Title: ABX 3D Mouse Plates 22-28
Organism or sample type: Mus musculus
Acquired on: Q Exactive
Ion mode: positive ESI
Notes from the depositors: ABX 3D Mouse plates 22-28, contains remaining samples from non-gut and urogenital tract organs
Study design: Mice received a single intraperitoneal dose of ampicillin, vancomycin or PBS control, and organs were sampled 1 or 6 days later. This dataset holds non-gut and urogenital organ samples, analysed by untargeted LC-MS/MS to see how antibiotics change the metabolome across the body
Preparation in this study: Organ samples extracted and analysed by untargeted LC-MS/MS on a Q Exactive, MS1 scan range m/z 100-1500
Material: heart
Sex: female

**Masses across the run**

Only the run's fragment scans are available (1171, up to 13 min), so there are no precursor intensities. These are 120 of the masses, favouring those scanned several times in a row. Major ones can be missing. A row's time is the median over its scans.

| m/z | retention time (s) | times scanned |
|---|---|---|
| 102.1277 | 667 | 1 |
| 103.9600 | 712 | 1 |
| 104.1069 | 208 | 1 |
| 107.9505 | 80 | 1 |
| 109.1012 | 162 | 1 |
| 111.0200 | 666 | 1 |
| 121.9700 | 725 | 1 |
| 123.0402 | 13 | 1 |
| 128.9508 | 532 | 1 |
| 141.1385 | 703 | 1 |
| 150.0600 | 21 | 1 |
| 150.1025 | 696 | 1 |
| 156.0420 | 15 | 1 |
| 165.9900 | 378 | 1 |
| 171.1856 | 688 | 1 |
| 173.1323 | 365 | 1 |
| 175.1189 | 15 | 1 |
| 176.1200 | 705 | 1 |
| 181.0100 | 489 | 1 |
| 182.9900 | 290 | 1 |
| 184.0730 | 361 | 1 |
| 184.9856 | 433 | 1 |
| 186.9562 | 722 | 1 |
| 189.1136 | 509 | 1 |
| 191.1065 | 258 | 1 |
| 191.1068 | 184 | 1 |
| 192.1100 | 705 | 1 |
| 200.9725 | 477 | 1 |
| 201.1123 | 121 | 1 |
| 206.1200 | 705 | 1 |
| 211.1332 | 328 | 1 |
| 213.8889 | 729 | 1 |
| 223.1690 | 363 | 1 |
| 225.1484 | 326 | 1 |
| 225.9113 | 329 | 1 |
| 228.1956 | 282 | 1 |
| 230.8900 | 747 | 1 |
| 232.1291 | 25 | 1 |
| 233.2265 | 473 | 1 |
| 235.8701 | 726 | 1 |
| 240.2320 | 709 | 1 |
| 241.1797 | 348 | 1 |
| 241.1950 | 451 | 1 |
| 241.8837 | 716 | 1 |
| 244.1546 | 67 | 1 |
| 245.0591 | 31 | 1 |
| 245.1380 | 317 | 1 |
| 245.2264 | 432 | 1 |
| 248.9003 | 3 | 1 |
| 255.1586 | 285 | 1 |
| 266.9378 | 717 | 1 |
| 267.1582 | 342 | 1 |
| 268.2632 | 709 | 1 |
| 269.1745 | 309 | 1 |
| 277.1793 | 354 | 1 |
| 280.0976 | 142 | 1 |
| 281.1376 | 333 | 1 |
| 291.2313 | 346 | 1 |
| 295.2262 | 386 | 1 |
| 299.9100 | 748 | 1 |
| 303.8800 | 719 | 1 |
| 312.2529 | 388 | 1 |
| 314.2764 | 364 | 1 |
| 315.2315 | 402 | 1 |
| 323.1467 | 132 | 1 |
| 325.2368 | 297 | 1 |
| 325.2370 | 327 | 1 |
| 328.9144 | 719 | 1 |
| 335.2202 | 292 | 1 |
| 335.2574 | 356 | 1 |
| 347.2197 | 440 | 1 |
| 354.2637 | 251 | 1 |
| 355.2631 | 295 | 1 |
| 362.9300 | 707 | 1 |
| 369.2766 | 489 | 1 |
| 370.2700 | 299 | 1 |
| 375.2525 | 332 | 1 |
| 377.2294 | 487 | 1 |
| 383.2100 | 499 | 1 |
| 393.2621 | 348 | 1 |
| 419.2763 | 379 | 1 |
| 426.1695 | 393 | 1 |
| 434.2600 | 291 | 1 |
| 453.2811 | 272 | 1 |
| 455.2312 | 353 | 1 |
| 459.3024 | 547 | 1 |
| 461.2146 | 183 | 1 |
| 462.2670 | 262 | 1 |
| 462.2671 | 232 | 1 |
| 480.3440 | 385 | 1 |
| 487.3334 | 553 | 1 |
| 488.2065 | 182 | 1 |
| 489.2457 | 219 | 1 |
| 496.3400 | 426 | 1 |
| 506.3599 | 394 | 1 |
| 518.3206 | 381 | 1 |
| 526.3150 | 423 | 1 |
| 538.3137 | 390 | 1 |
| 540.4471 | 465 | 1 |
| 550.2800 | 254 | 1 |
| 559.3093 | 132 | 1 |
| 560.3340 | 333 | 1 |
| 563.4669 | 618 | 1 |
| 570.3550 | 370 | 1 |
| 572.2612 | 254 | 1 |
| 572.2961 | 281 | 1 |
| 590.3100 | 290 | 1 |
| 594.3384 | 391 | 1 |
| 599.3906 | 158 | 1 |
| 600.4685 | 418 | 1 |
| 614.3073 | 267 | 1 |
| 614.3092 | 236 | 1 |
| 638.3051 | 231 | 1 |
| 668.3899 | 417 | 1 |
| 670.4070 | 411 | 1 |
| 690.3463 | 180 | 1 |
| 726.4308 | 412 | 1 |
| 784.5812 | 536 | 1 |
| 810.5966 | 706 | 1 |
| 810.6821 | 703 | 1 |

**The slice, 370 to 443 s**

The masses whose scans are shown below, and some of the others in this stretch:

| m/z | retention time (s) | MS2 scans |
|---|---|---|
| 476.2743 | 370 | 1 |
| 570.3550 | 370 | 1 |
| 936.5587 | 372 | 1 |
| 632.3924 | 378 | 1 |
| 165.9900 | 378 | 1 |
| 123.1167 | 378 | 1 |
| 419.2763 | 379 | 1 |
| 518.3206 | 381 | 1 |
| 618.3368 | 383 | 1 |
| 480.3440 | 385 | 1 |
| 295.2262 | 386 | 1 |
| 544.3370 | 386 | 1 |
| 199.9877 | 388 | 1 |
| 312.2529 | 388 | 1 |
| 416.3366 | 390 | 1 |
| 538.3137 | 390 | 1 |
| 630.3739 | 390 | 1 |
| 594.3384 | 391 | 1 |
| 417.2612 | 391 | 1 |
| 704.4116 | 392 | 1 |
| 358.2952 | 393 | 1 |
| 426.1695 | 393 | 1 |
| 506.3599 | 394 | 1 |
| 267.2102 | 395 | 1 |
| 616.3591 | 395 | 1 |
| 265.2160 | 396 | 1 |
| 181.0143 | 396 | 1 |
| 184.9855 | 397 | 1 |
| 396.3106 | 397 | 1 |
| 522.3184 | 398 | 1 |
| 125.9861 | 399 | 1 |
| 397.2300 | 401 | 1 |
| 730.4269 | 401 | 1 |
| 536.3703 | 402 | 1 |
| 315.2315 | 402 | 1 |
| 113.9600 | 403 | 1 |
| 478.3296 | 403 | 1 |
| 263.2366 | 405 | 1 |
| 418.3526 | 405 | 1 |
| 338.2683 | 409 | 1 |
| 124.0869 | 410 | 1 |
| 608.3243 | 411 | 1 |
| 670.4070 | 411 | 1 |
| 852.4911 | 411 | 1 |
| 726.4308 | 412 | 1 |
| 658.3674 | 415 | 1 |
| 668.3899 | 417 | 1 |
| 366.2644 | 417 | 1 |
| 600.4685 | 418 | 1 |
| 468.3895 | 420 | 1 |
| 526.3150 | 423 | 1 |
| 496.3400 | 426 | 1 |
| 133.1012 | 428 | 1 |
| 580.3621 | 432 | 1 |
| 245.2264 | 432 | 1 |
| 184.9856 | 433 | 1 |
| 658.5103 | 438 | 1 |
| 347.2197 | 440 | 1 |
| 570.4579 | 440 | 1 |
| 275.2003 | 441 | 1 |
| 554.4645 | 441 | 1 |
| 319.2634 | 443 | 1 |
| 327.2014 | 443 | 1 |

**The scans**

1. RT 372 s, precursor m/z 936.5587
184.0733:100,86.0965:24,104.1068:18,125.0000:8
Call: Low-mass fragments fit 104.1068 C5H14NO+, 86.0965 C5H12N+. Often a marker: 104.1068 (choline); isomers are possible. No confident formula. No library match.

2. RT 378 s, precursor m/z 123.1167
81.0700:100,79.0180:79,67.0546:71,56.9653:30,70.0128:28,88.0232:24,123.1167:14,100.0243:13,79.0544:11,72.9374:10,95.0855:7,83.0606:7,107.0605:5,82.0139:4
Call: Ion formula C9H15+; adduct and structure open.

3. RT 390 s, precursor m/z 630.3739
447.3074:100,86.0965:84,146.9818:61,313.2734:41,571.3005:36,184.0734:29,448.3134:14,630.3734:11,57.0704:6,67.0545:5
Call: A weak lead: PC 22:1;O, C30H58NO9P, [M+Na]+. (p = 0.65).
Assigned peaks:
- 630.3734 = C30H58NNaO9P+ (precursor)
- 571.3005 = C27H49NaO9P+ (C3H9N lost)
- 447.3074 = C25H44NaO5+ (C5H14NO4P lost)
- 313.2734 = C19H37O3+
- 146.9818 = C2H5NaO4P+
- 86.0965 = C5H12N+
- 67.0545 = C5H7+
- 57.0704 = C4H9+

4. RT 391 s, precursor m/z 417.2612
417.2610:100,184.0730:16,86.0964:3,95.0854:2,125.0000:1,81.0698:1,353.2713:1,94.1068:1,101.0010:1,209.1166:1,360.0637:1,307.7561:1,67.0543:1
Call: Low-mass fragments fit 95.0854 C7H11+, 86.0964 C5H12N+, 81.0698 C6H9+, 67.0543 C5H7+. No confident formula. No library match.

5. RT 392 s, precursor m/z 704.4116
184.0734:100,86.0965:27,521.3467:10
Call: Tentative composition C33H64NNaO11P+. (p = 0.59).
Assigned peaks:
- 86.0965 = C5H12N+

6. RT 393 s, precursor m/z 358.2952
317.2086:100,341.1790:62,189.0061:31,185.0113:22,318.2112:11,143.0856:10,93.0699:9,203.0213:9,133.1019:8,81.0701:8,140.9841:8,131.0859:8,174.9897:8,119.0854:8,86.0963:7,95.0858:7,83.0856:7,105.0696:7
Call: Ion formula C20H40NO4+; adduct and structure open. This scan alone may not settle the call. Some main peaks are unassigned, so the spectrum may be mixed.

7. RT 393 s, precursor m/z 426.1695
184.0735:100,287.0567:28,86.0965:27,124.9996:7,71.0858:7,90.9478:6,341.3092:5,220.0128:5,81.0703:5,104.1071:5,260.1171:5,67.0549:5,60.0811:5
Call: Low-mass fragments fit 104.1071 C5H14NO+, 86.0965 C5H12N+, 81.0703 C6H9+, 71.0858 C5H11+. No confident formula. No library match.

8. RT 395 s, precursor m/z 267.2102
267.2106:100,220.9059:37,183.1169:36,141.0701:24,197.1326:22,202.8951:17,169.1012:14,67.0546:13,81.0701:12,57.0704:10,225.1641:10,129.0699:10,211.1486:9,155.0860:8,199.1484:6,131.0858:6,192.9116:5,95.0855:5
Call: Tentative composition C20H27+. (p = 0.57).
Assigned peaks:
- 267.2106 = C20H27+ (precursor)
- 225.1641 = C17H21+ (C3H6 lost)
- 211.1486 = C16H19+ (C4H8 lost)
- 199.1484 = C15H19+ (C5H8 lost)
- 197.1326 = C15H17+ (C5H10 lost)
- 183.1169 = C14H15+ (C6H12 lost)
- 169.1012 = C13H13+ (C7H14 lost)
- 155.0860 = C12H11+ (C8H16 lost)
- 141.0701 = C11H9+ (C9H18 lost)
- 131.0858 = C10H11+ (C10H16 lost)
- 129.0699 = C10H9+ (C10H18 lost)
- 95.0855 = C7H11+ (C13H16 lost)
- 81.0701 = C6H9+ (C14H18 lost)
- 67.0546 = C5H7+
- 57.0704 = C4H9+

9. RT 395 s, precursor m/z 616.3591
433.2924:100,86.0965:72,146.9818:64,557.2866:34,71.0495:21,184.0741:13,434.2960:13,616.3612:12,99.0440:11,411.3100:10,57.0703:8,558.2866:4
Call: A weak lead: PC 21:1;O, C29H56NO9P, [M+Na]+. (p = 0.59).
Assigned peaks:
- 616.3612 = C29H56NNaO9P+ (precursor)
- 557.2866 = C26H47NaO9P+ (C3H9N lost)
- 433.2924 = C24H42NaO5+ (C5H14NO4P lost)
- 146.9818 = C2H5NaO4P+
- 99.0440 = C5H7O2+
- 86.0965 = C5H12N+
- 71.0495 = C4H7O+
- 57.0703 = C4H9+

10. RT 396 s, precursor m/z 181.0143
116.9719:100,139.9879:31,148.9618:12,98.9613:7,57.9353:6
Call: Reads as inorganic or metal-containing ion. (p = 0.80)

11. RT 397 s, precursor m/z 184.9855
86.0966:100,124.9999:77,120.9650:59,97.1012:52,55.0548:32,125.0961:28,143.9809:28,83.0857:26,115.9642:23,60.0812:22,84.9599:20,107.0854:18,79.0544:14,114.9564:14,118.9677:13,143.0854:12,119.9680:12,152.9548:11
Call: Reads as inorganic or metal-containing ion. This scan alone may not settle the call. (p = 0.78)

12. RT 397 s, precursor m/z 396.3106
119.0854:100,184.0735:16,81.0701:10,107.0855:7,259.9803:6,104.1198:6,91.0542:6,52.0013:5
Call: Tentative composition C23H42NO4+. (p = 0.85).
Assigned peaks:
- 119.0854 = C9H11+
- 107.0855 = C8H11+
- 91.0542 = C7H7+
- 81.0701 = C6H9+

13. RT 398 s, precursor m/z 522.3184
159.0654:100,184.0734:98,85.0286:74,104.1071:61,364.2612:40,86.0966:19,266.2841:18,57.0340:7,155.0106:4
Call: A weak lead: PE O-20:2;O, C25H48NO8P, [M+H]+. (p = 0.91).
Assigned peaks:
- 364.2612 = C18H39NO4P+ (C7H10O4 lost)
- 266.2841 = C18H36N+
- 184.0734 = C5H15NO4P+
- 159.0654 = C7H11O4+
- 155.0106 = C3H8O5P+
- 104.1071 = C5H14NO+
- 86.0966 = C5H12N+
- 85.0286 = C4H5O2+
- 57.0340 = C3H5O+

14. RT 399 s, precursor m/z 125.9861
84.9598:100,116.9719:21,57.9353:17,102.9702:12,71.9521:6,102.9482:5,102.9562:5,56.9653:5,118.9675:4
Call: Reads as inorganic or metal-containing ion. (p = 0.80)

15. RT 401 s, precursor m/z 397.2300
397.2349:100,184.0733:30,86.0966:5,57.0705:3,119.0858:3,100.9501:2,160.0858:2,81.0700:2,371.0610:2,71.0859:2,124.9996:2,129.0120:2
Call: Low-mass fragments fit 119.0858 C9H11+, 86.0966 C5H12N+, 81.0700 C6H9+, 71.0859 C5H11+, 57.0705 C4H9+. No confident formula. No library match.

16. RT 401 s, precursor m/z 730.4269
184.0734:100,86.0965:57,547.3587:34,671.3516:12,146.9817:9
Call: Tentative composition C35H66NNaO11P+. (p = 0.89). Likely class: Glycerophospholipids.
Assigned peaks:
- 671.3516 = C32H57NaO11P+ (C3H9N lost)
- 146.9817 = C2H5NaO4P+
- 86.0965 = C5H12N+

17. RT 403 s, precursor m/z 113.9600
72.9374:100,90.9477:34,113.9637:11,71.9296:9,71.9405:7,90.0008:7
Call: Reads as inorganic or metal-containing ion. (p = 0.80)

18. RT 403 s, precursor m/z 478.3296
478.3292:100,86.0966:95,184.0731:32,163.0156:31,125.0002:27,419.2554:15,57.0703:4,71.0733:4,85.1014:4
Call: Likely the lipid LPC 16:0 (C24H50NO7P, [M+H-H2O]+). (p = 0.80).
Assigned peaks:
- 478.3292 = C24H49NO6P+ (precursor)
- 419.2554 = C21H40O6P+ (C3H9N lost)
- 184.0731 = C5H15NO4P+
- 163.0156 = C5H8O4P+
- 125.0002 = C2H6O4P+
- 86.0966 = C5H12N+
- 85.1014 = C6H13+
- 57.0703 = C4H9+

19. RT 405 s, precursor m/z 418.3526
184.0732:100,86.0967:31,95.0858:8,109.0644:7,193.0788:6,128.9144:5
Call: Low-mass fragments fit 95.0858 C7H11+, 86.0967 C5H12N+. No confident formula. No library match.

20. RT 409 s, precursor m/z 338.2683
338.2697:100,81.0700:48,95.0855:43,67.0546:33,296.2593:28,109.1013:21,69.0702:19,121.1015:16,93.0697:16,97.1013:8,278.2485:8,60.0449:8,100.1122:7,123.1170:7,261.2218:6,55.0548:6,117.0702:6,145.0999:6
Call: Ion formula C20H36NO3+; adduct and structure open. (p = 0.99).
Assigned peaks:
- 338.2697 = C20H36NO3+ (precursor)
- 296.2593 = C18H34NO2+ (C2H2O lost)
- 278.2485 = C18H32NO+ (C2H4O2 lost)
- 261.2218 = C18H29O+ (C2H7NO2 lost)
- 123.1170 = C9H15+
- 121.1015 = C9H13+
- 117.0702 = C9H9+
- 109.1013 = C8H13+
- 100.1122 = C6H14N+
- 97.1013 = C7H13+
- 95.0855 = C7H11+
- 93.0697 = C7H9+
- 81.0700 = C6H9+
- 69.0702 = C5H9+
- 67.0546 = C5H7+
- 60.0449 = C2H6NO+
- 55.0548 = C4H7+

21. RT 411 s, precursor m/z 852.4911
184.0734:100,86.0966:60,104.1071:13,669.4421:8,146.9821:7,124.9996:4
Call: Low-mass fragments fit 104.1071 C5H14NO+, 86.0966 C5H12N+. No confident formula. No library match.

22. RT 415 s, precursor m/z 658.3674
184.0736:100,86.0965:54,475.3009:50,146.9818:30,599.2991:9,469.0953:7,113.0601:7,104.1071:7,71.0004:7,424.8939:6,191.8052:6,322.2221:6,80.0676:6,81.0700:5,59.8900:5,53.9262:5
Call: Ion formula C31H58NNaO10P+; adduct and structure open. (p = 0.99). Likely class: Glycerophospholipids.
Assigned peaks:
- 322.2221 = C15H32NO6+
- 146.9818 = C2H5NaO4P+
- 113.0601 = C6H9O2+
- 104.1071 = C5H14NO+
- 86.0965 = C5H12N+
- 81.0700 = C6H9+

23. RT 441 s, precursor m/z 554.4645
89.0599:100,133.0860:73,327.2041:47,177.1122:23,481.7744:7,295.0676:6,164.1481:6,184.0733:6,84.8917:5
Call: Ion C29H64NO8+, likely [M+NH4]+ of C29H60O8; structure open. (p = 0.98).
Candidates for C29H60O8 [M+NH4]+, with the chance of each:
- CCCCCCCCCCCCCCCOCCOCCOCCOCCOCCOCCOCCO: 0.24
- CCCCCCCCCCCCCC(C)OCCOCCOCCOCCOCCOCCOCCO (in silico): 0.06
- none of these: 0.70

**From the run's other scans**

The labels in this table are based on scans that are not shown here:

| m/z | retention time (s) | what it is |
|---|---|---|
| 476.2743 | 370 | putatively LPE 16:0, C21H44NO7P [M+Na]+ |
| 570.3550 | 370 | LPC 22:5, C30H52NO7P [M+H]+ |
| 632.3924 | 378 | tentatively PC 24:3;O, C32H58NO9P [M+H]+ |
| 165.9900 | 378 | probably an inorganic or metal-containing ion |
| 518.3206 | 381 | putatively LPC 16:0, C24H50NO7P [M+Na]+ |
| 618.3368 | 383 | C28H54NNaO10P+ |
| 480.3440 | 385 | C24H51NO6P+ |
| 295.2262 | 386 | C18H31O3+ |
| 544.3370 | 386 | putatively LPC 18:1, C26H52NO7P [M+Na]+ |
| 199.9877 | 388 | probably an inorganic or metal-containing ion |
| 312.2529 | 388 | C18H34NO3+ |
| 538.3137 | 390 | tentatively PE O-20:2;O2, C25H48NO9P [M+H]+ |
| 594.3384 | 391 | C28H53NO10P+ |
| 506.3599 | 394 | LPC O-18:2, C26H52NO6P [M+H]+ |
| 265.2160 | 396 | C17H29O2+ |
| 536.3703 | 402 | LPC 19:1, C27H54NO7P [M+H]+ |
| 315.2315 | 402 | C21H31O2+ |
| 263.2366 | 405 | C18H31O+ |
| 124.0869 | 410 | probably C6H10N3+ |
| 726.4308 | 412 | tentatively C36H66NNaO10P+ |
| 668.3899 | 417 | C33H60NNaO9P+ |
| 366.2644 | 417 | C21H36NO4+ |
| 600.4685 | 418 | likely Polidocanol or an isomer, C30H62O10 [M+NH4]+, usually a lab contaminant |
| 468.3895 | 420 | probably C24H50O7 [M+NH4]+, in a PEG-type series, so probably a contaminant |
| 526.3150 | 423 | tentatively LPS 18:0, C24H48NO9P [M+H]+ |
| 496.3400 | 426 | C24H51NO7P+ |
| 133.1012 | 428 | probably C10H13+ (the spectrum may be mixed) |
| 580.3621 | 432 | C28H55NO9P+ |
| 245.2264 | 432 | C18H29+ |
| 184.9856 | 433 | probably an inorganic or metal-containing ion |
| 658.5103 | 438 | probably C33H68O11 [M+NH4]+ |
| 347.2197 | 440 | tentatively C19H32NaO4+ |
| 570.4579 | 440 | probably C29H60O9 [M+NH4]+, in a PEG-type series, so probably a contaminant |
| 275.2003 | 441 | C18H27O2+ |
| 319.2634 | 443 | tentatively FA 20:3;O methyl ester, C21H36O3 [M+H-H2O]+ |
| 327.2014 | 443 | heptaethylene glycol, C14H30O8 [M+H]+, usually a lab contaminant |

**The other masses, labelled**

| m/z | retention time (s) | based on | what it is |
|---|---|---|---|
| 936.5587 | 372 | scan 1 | unknown |
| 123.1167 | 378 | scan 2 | probably C9H15+ |
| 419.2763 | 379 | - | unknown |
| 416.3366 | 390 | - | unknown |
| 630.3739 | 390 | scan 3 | tentatively PC 22:1;O, C30H58NO9P [M+Na]+ |
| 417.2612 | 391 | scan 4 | unknown |
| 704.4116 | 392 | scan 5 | tentatively C33H64NNaO11P+ |
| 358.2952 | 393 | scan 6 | probably C20H40NO4+ (the spectrum may be mixed) |
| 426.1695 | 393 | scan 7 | unknown |
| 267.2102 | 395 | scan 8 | tentatively C20H27+ |
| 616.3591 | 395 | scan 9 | tentatively PC 21:1;O, C29H56NO9P [M+Na]+ |
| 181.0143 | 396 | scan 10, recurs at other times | probably an inorganic or metal-containing ion (perhaps background, or a peak's tail) |
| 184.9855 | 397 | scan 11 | probably an inorganic or metal-containing ion |
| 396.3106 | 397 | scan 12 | tentatively C23H42NO4+ |
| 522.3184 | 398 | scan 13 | tentatively PE O-20:2;O, C25H48NO8P [M+H]+ |
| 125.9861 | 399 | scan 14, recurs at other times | probably an inorganic or metal-containing ion (perhaps background, or a peak's tail) |
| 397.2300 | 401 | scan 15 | unknown |
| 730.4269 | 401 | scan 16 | tentatively C35H66NNaO11P+ |
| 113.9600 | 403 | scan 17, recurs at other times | probably an inorganic or metal-containing ion (perhaps background, or a peak's tail) |
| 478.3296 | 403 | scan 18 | likely LPC 16:0, C24H50NO7P [M+H-H2O]+ |
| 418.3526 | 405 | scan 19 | unknown |
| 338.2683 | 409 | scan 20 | C20H36NO3+ |
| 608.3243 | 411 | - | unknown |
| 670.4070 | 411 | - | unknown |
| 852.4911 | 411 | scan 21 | unknown |
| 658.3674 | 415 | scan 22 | C31H58NNaO10P+ |
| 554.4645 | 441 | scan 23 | probably C29H60O8 [M+NH4]+ |